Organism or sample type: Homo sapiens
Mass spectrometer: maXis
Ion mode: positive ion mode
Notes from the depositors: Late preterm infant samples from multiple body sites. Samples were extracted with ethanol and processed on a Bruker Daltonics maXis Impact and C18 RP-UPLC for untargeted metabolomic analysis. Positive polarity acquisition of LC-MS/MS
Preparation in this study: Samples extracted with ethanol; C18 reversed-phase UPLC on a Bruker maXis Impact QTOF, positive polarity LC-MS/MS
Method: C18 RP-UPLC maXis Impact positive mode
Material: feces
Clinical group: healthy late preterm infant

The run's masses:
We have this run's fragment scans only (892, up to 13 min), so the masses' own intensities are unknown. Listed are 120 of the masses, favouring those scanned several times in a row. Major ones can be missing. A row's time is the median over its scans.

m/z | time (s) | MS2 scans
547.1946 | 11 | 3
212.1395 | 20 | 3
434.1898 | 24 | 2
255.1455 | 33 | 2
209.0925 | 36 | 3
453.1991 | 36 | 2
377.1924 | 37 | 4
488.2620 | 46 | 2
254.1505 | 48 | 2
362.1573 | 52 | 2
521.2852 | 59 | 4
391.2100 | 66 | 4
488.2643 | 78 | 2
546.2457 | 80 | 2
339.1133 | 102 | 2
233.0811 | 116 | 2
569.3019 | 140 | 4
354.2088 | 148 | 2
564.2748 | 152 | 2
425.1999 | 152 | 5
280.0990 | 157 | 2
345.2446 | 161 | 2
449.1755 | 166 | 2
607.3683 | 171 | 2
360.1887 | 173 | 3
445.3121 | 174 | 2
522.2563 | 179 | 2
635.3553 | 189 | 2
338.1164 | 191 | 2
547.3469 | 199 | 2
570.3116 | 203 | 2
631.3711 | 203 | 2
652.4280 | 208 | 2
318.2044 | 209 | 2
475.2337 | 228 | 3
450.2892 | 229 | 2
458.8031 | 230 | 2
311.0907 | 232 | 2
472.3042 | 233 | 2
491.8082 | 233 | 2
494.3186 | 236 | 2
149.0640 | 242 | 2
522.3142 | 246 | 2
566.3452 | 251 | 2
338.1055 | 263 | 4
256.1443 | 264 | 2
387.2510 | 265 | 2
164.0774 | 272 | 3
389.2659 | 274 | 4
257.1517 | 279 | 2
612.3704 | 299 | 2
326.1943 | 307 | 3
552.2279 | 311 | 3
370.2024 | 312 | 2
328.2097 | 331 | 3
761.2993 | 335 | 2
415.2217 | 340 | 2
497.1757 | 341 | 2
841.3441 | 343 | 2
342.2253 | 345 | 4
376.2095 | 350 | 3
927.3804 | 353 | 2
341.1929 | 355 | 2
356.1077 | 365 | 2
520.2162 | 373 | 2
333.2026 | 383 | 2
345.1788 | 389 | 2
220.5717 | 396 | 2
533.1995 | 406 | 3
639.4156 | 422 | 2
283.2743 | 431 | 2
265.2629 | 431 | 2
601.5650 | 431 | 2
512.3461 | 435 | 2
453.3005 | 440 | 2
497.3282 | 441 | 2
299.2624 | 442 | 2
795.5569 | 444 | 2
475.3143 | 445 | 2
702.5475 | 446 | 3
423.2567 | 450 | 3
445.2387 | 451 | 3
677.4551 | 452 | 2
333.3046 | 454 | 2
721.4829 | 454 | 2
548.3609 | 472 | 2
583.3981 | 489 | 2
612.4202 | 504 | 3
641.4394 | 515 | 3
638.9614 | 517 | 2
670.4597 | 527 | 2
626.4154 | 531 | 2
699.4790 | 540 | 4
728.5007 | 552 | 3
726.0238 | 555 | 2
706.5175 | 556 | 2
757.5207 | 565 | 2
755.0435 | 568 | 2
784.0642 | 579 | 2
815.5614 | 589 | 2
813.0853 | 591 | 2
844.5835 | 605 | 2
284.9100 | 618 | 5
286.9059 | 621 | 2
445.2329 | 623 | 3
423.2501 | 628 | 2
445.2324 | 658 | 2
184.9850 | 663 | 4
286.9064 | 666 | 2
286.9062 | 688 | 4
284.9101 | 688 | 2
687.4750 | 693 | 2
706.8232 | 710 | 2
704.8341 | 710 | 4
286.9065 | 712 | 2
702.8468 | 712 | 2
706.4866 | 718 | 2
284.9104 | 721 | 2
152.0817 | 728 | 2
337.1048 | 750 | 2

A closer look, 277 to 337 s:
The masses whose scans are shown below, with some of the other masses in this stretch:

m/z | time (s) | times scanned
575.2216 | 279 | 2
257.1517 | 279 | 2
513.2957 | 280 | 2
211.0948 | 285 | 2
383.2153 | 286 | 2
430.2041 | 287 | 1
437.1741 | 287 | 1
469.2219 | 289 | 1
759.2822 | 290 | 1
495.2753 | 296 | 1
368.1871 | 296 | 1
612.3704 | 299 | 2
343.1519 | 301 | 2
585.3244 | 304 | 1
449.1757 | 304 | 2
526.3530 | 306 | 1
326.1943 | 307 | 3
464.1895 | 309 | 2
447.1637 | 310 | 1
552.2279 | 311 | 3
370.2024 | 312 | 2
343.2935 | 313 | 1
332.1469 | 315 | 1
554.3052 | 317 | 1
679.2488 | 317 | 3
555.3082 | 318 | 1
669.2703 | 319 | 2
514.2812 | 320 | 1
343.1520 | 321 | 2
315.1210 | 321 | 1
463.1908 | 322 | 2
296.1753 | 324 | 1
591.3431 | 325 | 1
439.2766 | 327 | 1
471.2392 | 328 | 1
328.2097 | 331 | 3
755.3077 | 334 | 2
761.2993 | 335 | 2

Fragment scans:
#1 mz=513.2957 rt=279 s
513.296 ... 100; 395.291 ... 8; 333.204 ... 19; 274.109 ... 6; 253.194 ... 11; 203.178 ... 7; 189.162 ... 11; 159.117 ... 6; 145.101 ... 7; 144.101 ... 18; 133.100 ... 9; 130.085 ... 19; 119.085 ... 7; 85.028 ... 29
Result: Ion formula probably C26H45N2O6S+. Estimated probability 0.56.
Candidates for C26H44N2O6S [M+H]+, with the chance of each: 0.15 CCCCCCCC=CC=CC=CC(CC(=O)OC(CC(=O)[O-])C[N+](C)(C)C)SCC(N)C(=O)O (in silico); 0.85 none of these
Peaks: m/z 85.028 C4H5O2+; m/z 119.085 C9H11+; m/z 130.085 C6H12NO2+; m/z 133.100 C10H13+; m/z 144.101 C7H14NO2+; m/z 159.117 C12H15+; m/z 203.178 C15H23+; m/z 513.296 C26H45N2O6S+ (precursor)

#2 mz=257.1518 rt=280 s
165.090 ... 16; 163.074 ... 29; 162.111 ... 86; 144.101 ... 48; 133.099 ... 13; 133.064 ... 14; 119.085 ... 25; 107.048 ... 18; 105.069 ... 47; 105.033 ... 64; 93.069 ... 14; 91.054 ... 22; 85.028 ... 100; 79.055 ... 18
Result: The ion is C17H21O2+. A better scan would help confirm this. Estimated probability 0.95.
Peaks: m/z 79.055 C6H7+; m/z 85.028 C4H5O2+; m/z 91.054 C7H7+; m/z 93.069 C7H9+; m/z 105.033 C7H5O+; m/z 105.069 C8H9+; m/z 107.048 C7H7O+; m/z 119.085 C9H11+; m/z 133.064 C9H9O+; m/z 163.074 C10H11O2+ (C7H10 lost); m/z 165.090 C10H13O2+ (C7H8 lost)

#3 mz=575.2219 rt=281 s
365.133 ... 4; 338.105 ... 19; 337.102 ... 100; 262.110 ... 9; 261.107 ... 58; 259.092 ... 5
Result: Ion formula probably C31H36NaO9+. Estimated probability 0.60.
Peaks: m/z 259.092 C13H16NaO4+; m/z 261.107 C13H18NaO4+; m/z 337.102 C18H18NaO5+; m/z 365.133 C20H22NaO5+

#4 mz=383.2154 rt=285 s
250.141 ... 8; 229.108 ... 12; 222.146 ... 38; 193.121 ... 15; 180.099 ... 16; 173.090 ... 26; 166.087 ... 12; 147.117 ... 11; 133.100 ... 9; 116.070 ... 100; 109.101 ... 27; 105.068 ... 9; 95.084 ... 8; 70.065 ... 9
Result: C19H31N2O6+; most likely C19H30N2O6 as [M+H]+. No structure assigned. Estimated probability 0.87.
Peaks: m/z 70.065 C4H8N+; m/z 95.084 C7H11+; m/z 105.068 C3H9N2O2+; m/z 109.101 C8H13+; m/z 116.070 C5H10NO2+; m/z 133.100 C10H13+; m/z 147.117 C11H15+; m/z 166.087 C9H12NO2+; m/z 193.121 C12H17O2+; m/z 229.108 C11H17O5+

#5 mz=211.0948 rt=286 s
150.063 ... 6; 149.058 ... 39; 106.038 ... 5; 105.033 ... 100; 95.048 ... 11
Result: Likely 2-(2-Hydroxyethoxy)ethyl benzoate, O=C(OCCOCCO)c1ccccc1 (C11H14O4, [M+H]+). Estimated probability 0.75. Likely class: Benzene and substituted derivatives.
Candidates for C11H14O4 [M+H]+, with the chance of each: 0.75 2-(2-Hydroxyethoxy)ethyl benzoate, O=C(OCCOCCO)c1ccccc1; 0.25 none of these
Peaks: m/z 95.048 C6H7O+; m/z 105.033 C7H5O+ benzoyl; m/z 149.058 C9H9O2+ (*CCOC(=O)c1ccccc1)

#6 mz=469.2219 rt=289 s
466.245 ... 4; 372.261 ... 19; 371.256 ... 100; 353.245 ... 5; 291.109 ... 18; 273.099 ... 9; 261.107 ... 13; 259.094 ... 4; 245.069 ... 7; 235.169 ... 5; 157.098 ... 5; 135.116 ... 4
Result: Ion formula probably C22H38KO8+. Another ion of the same compound would help confirm this. Much of the strong signal is not assigned to this ion.

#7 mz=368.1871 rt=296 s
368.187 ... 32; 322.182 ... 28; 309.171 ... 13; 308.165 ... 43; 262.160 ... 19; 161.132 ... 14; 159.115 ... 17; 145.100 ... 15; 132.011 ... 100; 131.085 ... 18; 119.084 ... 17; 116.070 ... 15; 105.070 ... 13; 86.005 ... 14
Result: C19H30NO4S+; most likely C19H29NO4S as [M+H]+. No structure assigned. Estimated probability 0.89.
Peaks: m/z 105.070 C8H9+; m/z 116.070 C5H10NO2+; m/z 131.085 C10H11+; m/z 132.011 C4H6NO2S+; m/z 145.100 C11H13+; m/z 159.115 C12H15+; m/z 161.132 C12H17+; m/z 308.165 C17H26NO2S+ (C2H4O2 lost); m/z 322.182 C18H28NO2S+ (CH2O2 lost); m/z 368.187 C19H30NO4S+ (precursor)

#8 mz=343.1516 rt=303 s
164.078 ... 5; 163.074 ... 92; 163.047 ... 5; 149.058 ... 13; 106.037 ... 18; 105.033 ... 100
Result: Tentatively Di(propylene glycol) dibenzoate, CC(COCC(C)OC(=O)c1ccccc1)OC(=O)c1ccccc1 (C20H22O5, [M+H]+). Estimated probability 0.60. Likely class: Benzene and substituted derivatives.
Candidates for C20H22O5 [M+H]+, with the chance of each: 0.60 Di(propylene glycol) dibenzoate, CC(COCC(C)OC(=O)c1ccccc1)OC(=O)c1ccccc1; 0.11 2-(2-benzoyloxypropoxy)propyl benzoate, CC(COC(=O)c1ccccc1)OCC(C)OC(=O)c1ccccc1; 0.10 3-(3-benzoyloxypropoxy)propyl benzoate, O=C(OCCCOCCCOC(=O)c1ccccc1)c1ccccc1; 0.09 2-(1-benzoyloxypropan-2-yloxy)propyl benzoate, CC(COC(=O)c1ccccc1)OC(C)COC(=O)c1ccccc1; 0.10 none of these
Peaks: m/z 105.033 C7H5O+; m/z 149.058 C9H9O2+; m/z 163.074 C10H11O2+

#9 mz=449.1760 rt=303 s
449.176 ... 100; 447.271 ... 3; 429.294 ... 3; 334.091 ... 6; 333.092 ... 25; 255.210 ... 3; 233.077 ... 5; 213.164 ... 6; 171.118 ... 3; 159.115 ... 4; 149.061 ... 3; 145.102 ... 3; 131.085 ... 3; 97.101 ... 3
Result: Ion formula probably C21H30NaO9+. A better scan would help confirm this. Estimated probability 0.71.
Peaks: m/z 97.101 C7H13+; m/z 131.085 C10H11+; m/z 145.102 C11H13+; m/z 149.061 C9H9O2+; m/z 171.118 C13H15+; m/z 233.077 C11H14NaO4+; m/z 333.092 C15H18NaO7+; m/z 449.176 C21H30NaO9+ (precursor)

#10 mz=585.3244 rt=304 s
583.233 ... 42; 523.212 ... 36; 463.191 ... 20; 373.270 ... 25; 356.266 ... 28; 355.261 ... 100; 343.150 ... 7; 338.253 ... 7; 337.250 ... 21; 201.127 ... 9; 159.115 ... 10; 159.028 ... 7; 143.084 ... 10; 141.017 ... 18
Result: [M+H]+ of C30H48O11; a weak lead is Cholic acid glucuronide, CC(CCC(=O)O)C1CCC2C3C(O)CC4CC(OC5OC(C(=O)O)C(O)C(O)C5O)CCC4(C)C3CC(O)C12C or something close to it. Estimated probability 0.56. Likely class: Steroids and steroid derivatives.
Candidates for C30H48O11 [M+H]+, with the chance of each: 0.14 Cholic acid glucuronide, CC(CCC(=O)O)C1CCC2C3C(O)CC4CC(OC5OC(C(=O)O)C(O)C(O)C5O)CCC4(C)C3CC(O)C12C; 0.04 hyocholoyl-24-O-(beta-glucuronate), CC(CCC(=O)OC1OC(C(=O)O)C(O)C(O)C1O)C1CCC2C3C(O)C(O)C4CC(O)CCC4(C)C3CCC12C; 0.82 none of these
Peaks: m/z 141.017 C6H5O4+; m/z 143.084 C11H11+; m/z 159.028 C6H7O5+; m/z 201.127 C14H17O+; m/z 355.261 C24H35O2+; m/z 373.270 C24H37O3+

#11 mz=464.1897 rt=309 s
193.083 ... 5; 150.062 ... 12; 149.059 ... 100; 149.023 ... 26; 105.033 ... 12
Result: C23H30NO9+; most likely C23H26O9 as [M+NH4]+. No structure assigned. Estimated probability 0.98.
Candidates for C23H26O9 [M+NH4]+, with the chance of each: 0.23 O=C(OCCOCCOC(=O)c1ccccc1C(=O)OCCOCCO)c1ccccc1 (in silico); 0.77 none of these
Peaks: m/z 105.033 C7H5O+; m/z 149.023 C8H5O3+; m/z 149.059 C9H9O2+

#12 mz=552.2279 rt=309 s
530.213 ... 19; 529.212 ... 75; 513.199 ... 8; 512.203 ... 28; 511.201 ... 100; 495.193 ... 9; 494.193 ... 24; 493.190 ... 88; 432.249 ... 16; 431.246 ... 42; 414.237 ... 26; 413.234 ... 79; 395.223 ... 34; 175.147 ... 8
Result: Tentative formulas, best first: C27H38NO9S+, score 0.09.

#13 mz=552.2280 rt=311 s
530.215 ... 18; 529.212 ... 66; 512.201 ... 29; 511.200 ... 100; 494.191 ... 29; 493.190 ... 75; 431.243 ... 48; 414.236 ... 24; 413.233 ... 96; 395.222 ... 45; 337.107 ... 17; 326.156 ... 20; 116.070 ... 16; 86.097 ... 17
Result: By mass alone: 116.070 C5H10NO2+, 86.097 C5H12N+. Commonly read as 86.097 (leucine or isoleucine immonium), though other structures fit.

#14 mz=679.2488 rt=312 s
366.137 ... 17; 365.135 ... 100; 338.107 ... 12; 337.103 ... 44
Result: Tentative formulas, best first: C29H43O18+, score 0.23.

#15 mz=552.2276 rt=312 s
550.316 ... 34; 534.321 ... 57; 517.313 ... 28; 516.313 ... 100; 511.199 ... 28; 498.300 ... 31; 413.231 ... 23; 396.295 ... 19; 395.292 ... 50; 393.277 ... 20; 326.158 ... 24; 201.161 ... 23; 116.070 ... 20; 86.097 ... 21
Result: By mass alone: 116.070 C5H10NO2+, 86.097 C5H12N+. Commonly read as 86.097 (leucine or isoleucine immonium), though other structures fit.

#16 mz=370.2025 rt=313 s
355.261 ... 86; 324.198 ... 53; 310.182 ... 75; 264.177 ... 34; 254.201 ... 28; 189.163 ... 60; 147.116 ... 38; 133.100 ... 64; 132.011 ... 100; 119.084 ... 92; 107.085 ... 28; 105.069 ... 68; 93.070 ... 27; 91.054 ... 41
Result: Ion formula probably C19H32NO4S+. Estimated probability 0.61.
Peaks: m/z 91.054 C7H7+; m/z 93.070 C7H9+; m/z 105.069 C8H9+; m/z 107.085 C8H11+; m/z 119.084 C9H11+; m/z 132.011 C4H6NO2S+; m/z 133.100 C10H13+; m/z 147.116 C11H15+; m/z 189.163 C14H21+; m/z 310.182 C17H28NO2S+ (C2H4O2 lost); m/z 324.198 C18H30NO2S+ (CH2O2 lost)

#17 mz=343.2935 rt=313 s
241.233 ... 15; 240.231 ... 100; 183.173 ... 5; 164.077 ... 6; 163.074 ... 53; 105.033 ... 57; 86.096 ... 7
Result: The ion is C19H39N2O3+. Estimated probability 1.00. Likely class: Carboxylic acids and derivatives.
Peaks: m/z 86.096 C5H12N+; m/z 105.033 C7H5O+; m/z 163.074 C10H11O2+; m/z 183.173 C12H23O+; m/z 240.231 C15H30NO+

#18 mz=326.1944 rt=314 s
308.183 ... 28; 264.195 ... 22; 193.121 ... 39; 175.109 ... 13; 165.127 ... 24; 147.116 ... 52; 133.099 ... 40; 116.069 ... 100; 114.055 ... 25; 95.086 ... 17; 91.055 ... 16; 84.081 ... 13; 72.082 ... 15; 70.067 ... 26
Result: C17H28NO5+; most likely C17H27NO5 as [M+H]+. No structure assigned. Estimated probability 0.91. Likely class: Carboxylic acids and derivatives.
Peaks: m/z 70.067 C4H8N+; m/z 72.082 C4H10N+; m/z 84.081 C5H10N+; m/z 91.055 C7H7+; m/z 95.086 C7H11+; m/z 114.055 C5H8NO2+; m/z 116.069 C5H10NO2+; m/z 147.116 C11H15+; m/z 165.127 C11H17O+; m/z 193.121 C12H17O2+; m/z 264.195 C16H26NO2+ (CH2O3 lost); m/z 308.183 C17H26NO4+ (H2O lost)

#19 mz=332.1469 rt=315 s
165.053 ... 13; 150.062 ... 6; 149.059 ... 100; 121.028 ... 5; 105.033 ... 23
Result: Best structure, with high confidence: Diethylene glycol dibenzoate, O=C(OCCOCCOC(=O)c1ccccc1)c1ccccc1 (C18H18O5, [M+NH4]+). Estimated probability 0.97. Likely class: Benzene and substituted derivatives.
Candidates for C18H18O5 [M+NH4]+, with the chance of each: 0.97 Diethylene glycol dibenzoate, O=C(OCCOCCOC(=O)c1ccccc1)c1ccccc1; 0.03 none of these
Peaks: m/z 105.033 C7H5O+ benzoyl; m/z 121.028 C7H5O2+ (*OC(=O)c1ccccc1); m/z 149.059 C9H9O2+ (*CCOC(=O)c1ccccc1); m/z 165.053 C9H9O3+ (*OCCOC(=O)c1ccccc1)

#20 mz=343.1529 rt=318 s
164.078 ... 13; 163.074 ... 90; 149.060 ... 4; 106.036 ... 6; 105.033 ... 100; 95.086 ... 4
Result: Tentatively Di(propylene glycol) dibenzoate, CC(COCC(C)OC(=O)c1ccccc1)OC(=O)c1ccccc1 (C20H22O5, [M+H]+). Estimated probability 0.60. Likely class: Benzene and substituted derivatives.
Candidates for C20H22O5 [M+H]+, with the chance of each: 0.60 Di(propylene glycol) dibenzoate, CC(COCC(C)OC(=O)c1ccccc1)OC(=O)c1ccccc1; 0.11 2-(2-benzoyloxypropoxy)propyl benzoate, CC(COC(=O)c1ccccc1)OCC(C)OC(=O)c1ccccc1; 0.10 3-(3-benzoyloxypropoxy)propyl benzoate, O=C(OCCCOCCCOC(=O)c1ccccc1)c1ccccc1; 0.09 2-(1-benzoyloxypropan-2-yloxy)propyl benzoate, CC(COC(=O)c1ccccc1)OC(C)COC(=O)c1ccccc1; 0.10 none of these
Peaks: m/z 95.086 C7H11+; m/z 105.033 C7H5O+; m/z 149.060 C9H9O2+; m/z 163.074 C10H11O2+

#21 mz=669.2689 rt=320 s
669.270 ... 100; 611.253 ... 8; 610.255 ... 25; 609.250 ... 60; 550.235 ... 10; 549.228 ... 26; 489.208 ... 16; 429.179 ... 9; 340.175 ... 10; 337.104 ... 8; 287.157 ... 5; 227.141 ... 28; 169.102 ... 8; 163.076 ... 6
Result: Ion formula probably C30H46NaO15+. A better scan would help confirm this. Estimated probability 0.70.
Peaks: m/z 163.076 C10H11O2+; m/z 169.102 C13H13+; m/z 489.208 C24H34NaO9+; m/z 609.250 C28H42NaO13+ (C2H4O2 lost); m/z 669.270 C30H46NaO15+ (precursor)

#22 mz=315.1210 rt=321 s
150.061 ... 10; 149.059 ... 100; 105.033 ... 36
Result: Likely Diethylene glycol dibenzoate, O=C(OCCOCCOC(=O)c1ccccc1)c1ccccc1 (C18H18O5, [M+H]+). A better scan would help confirm this. Estimated probability 0.82.
Candidates for C18H18O5 [M+H]+, with the chance of each: 0.82 Diethylene glycol dibenzoate, O=C(OCCOCCOC(=O)c1ccccc1)c1ccccc1; 0.18 none of these
Peaks: m/z 105.033 C7H5O+ benzoyl; m/z 149.059 C9H9O2+ (*CCOC(=O)c1ccccc1)

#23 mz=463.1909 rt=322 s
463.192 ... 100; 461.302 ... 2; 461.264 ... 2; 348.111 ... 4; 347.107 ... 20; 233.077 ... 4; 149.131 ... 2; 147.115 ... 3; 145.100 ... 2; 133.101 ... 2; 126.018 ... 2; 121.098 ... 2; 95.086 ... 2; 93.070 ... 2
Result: Ion formula probably C22H32NaO9+. A better scan would help confirm this. Estimated probability 0.76.
Peaks: m/z 93.070 C7H9+; m/z 95.086 C7H11+; m/z 133.101 C10H13+; m/z 233.077 C11H14NaO4+; m/z 347.107 C16H20NaO7+; m/z 463.192 C22H32NaO9+ (precursor)

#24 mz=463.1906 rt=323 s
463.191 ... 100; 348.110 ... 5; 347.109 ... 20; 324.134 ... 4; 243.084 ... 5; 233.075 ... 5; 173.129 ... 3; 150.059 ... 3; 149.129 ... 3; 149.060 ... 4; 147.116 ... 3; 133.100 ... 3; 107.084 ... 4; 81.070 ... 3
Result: C22H32NaO9+; most likely C22H32O9 as [M+Na]+. No structure assigned. Estimated probability 0.71.
Peaks: m/z 81.070 C6H9+; m/z 149.060 C9H9O2+; m/z 347.109 C16H20NaO7+; m/z 463.191 C22H32NaO9+ (precursor)

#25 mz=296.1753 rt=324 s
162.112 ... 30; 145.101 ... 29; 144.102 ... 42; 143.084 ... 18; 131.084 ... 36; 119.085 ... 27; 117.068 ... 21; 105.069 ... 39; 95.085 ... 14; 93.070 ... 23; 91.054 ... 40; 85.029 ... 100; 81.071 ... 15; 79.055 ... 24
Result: By mass alone: 81.071 C6H9+, 79.055 C6H7+.

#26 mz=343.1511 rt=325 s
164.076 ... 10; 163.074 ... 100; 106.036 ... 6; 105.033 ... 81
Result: Tentatively Di(propylene glycol) dibenzoate, CC(COCC(C)OC(=O)c1ccccc1)OC(=O)c1ccccc1 (C20H22O5, [M+H]+). Estimated probability 0.61. Likely class: Benzene and substituted derivatives.
Candidates for C20H22O5 [M+H]+, with the chance of each: 0.61 Di(propylene glycol) dibenzoate, CC(COCC(C)OC(=O)c1ccccc1)OC(=O)c1ccccc1; 0.11 2-(2-benzoyloxypropoxy)propyl benzoate, CC(COC(=O)c1ccccc1)OCC(C)OC(=O)c1ccccc1; 0.10 3-(3-benzoyloxypropoxy)propyl benzoate, O=C(OCCCOCCCOC(=O)c1ccccc1)c1ccccc1; 0.09 2-(1-benzoyloxypropan-2-yloxy)propyl benzoate, CC(COC(=O)c1ccccc1)OC(C)COC(=O)c1ccccc1; 0.09 none of these
Peaks: m/z 105.033 C7H5O+; m/z 163.074 C10H11O2+

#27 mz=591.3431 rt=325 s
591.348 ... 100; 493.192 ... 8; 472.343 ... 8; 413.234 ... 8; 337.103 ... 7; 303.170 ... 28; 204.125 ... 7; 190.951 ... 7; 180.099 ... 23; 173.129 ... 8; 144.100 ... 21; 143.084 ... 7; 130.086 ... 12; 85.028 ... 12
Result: Ion formula probably C32H51N2O6S+. A better scan would help confirm this. Estimated probability 0.78.
Peaks: m/z 85.028 C4H5O2+; m/z 130.086 C6H12NO2+; m/z 143.084 C6H11N2O2+; m/z 144.100 C7H14NO2+; m/z 173.129 C8H17N2O2+; m/z 204.125 C9H18NO4+; m/z 303.170 C17H23N2O3+; m/z 591.348 C32H51N2O6S+ (precursor)

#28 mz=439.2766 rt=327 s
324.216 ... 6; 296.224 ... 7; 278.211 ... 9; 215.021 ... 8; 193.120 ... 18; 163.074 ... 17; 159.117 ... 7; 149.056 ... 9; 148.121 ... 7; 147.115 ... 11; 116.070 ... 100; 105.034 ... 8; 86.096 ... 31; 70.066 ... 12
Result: Ion formula probably C23H39N2O6+. A better scan would help confirm this. Estimated probability 0.83.
Candidates for C23H38N2O6 [M+H]+, with the chance of each: 0.12 CCC(C)C(NC(=O)CC1CCC(=O)C1CCCCCO)C(=O)N1CCCC1C(=O)O (in silico); 0.88 none of these
Peaks: m/z 70.066 C4H8N+; m/z 86.096 C5H12N+; m/z 105.034 C7H5O+; m/z 116.070 C5H10NO2+; m/z 147.115 C11H15+; m/z 149.056 C4H9N2O4+; m/z 159.117 C12H15+; m/z 278.211 C17H28NO2+; m/z 296.224 C17H30NO3+; m/z 324.216 C18H30NO4+

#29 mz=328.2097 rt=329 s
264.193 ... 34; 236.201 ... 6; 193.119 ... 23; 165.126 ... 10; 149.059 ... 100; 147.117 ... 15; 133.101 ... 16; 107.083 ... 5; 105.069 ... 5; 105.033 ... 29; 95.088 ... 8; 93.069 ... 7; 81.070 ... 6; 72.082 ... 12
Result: The ion is C17H30NO5+. A better scan would help confirm this. Estimated probability 0.96.
Peaks: m/z 72.082 C4H10N+; m/z 81.070 C6H9+; m/z 93.069 C7H9+; m/z 105.033 C7H5O+; m/z 105.069 C8H9+; m/z 133.101 C10H13+; m/z 147.117 C11H15+; m/z 149.059 C9H9O2+; m/z 165.126 C11H17O+; m/z 236.201 C15H26NO+ (C2H4O4 lost)

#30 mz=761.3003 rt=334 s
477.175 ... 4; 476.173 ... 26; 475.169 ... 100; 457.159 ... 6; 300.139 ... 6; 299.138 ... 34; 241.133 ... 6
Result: C39H45N4O12+; most likely C39H44N4O12 as [M+H]+. No structure assigned. Estimated probability 0.89. Likely class: Tetrapyrroles and derivatives.
Candidates for C39H44N4O12 [M+H]+, with the chance of each: 0.22 Bilirubin glucuronide, C=CC1=C(C)C(=Cc2[nH]c(Cc3[nH]c(C=C4NC(=O)C(C)=C4C=C)c(C)c3CCC(=O)O)c(CCC(=O)OC3OC(C(=O)O)C(O)C(O)C3O)c2C)NC1=O; 0.13 mono(glucosyluronic acid)bilirubin, C=CC1=C(C)C(=Cc2[nH]c(Cc3[nH]c(C=C4NC(=O)C(C)=C4C=C)c(C)c3CCC(=O)OC3OC(C(=O)O)C(O)C(O)C3O)c(CCC(=O)O)c2C)NC1=O; 0.12 C=CC1=C(C)C(=Cc2[nH]c(Cc3[nH]c(C=C4NC(=O)C(C)=C4C=C)c(C)c3CCC(=O)O)c(CCC(=O)OC3C(O)OC(C(=O)O)C(O)C3O)c2C)NC1=O; 0.04 C=CC1=C(C)C(=Cc2[nH]c(Cc3[nH]c(C=C4NC(=O)C(C)=C4C=C)c(C)c3CCC(=O)OC3C(O)C(O)OC(C(=O)O)C3O)c(CCC(=O)O)c2C)NC1=O; 0.03 C=CC1=C(C)C(=Cc2[nH]c(Cc3[nH]c(C=C4NC(=O)C(C)=C4C=C)c(C)c3CCC(=O)O)c(CCC(=O)OC3C(O)C(O)OC(C(=O)O)C3O)c2C)NC1=O; 0.46 none of these
Peaks: m/z 241.133 C15H17N2O+

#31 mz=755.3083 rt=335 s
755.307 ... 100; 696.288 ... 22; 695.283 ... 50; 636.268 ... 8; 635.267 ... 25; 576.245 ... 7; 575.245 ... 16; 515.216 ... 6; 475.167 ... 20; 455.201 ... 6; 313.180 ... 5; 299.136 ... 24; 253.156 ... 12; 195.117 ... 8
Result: Precursor loses C2H4O2 to 695.283, C6H12O6 to 575.245. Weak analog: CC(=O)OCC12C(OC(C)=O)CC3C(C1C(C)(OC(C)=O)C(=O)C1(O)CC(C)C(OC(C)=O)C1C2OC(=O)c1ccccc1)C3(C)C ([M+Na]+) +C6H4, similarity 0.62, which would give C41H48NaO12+.

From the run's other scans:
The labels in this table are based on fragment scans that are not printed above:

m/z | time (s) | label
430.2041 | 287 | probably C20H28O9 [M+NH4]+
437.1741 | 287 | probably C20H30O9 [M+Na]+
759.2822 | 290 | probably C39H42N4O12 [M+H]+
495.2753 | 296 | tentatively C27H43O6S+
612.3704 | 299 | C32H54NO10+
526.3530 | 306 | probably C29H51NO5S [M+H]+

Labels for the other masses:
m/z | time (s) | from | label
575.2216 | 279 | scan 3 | tentatively C31H36NaO9+
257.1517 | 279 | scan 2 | probably C17H21O2+
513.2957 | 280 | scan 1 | tentatively C26H45N2O6S+
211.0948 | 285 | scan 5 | likely 2-(2-Hydroxyethoxy)ethyl benzoate, C11H14O4 [M+H]+, usually a lab contaminant
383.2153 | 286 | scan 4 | probably C19H30N2O6 [M+H]+
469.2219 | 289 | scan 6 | tentatively C22H38KO8+ (the spectrum may be mixed)
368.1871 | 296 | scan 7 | probably C19H29NO4S [M+H]+
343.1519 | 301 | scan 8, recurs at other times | tentatively Di(propylene glycol) dibenzoate, C20H22O5 [M+H]+, usually a lab contaminant (perhaps background, or a peak's tail)
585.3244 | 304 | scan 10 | tentatively Cholic acid glucuronide or an isomer, C30H48O11 [M+H]+
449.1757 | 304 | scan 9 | tentatively C21H30NaO9+
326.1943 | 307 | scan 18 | probably C17H27NO5 [M+H]+
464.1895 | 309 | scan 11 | probably C23H26O9 [M+NH4]+
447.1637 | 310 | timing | probably [M+H]+ of the molecule that gives 464.1895 (C23H26O9)
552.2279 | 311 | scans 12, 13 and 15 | unknown
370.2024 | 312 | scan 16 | tentatively C19H32NO4S+
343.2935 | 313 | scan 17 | C19H39N2O3+
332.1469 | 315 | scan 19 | Diethylene glycol dibenzoate, C18H18O5 [M+NH4]+, usually a lab contaminant
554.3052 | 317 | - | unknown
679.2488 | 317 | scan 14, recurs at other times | unknown (perhaps background, or a peak's tail)
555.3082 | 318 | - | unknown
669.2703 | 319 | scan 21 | tentatively C30H46NaO15+
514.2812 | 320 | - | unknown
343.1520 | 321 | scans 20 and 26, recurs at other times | tentatively Di(propylene glycol) dibenzoate, C20H22O5 [M+H]+, usually a lab contaminant (perhaps background, or a peak's tail)
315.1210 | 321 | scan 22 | likely Diethylene glycol dibenzoate, C18H18O5 [M+H]+, usually a lab contaminant
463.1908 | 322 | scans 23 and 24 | probably C22H32O9 [M+Na]+
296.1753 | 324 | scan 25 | unknown
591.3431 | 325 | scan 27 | tentatively C32H51N2O6S+
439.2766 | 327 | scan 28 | tentatively C23H39N2O6+
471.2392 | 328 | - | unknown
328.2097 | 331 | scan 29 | probably C17H30NO5+
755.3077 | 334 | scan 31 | unknown
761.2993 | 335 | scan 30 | probably C39H44N4O12 [M+H]+

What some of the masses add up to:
- At 309 s, 2 masses probably come from one molecule, C23H26O9: 464.1895 [M+NH4]+ and 447.1637 [M+H]+.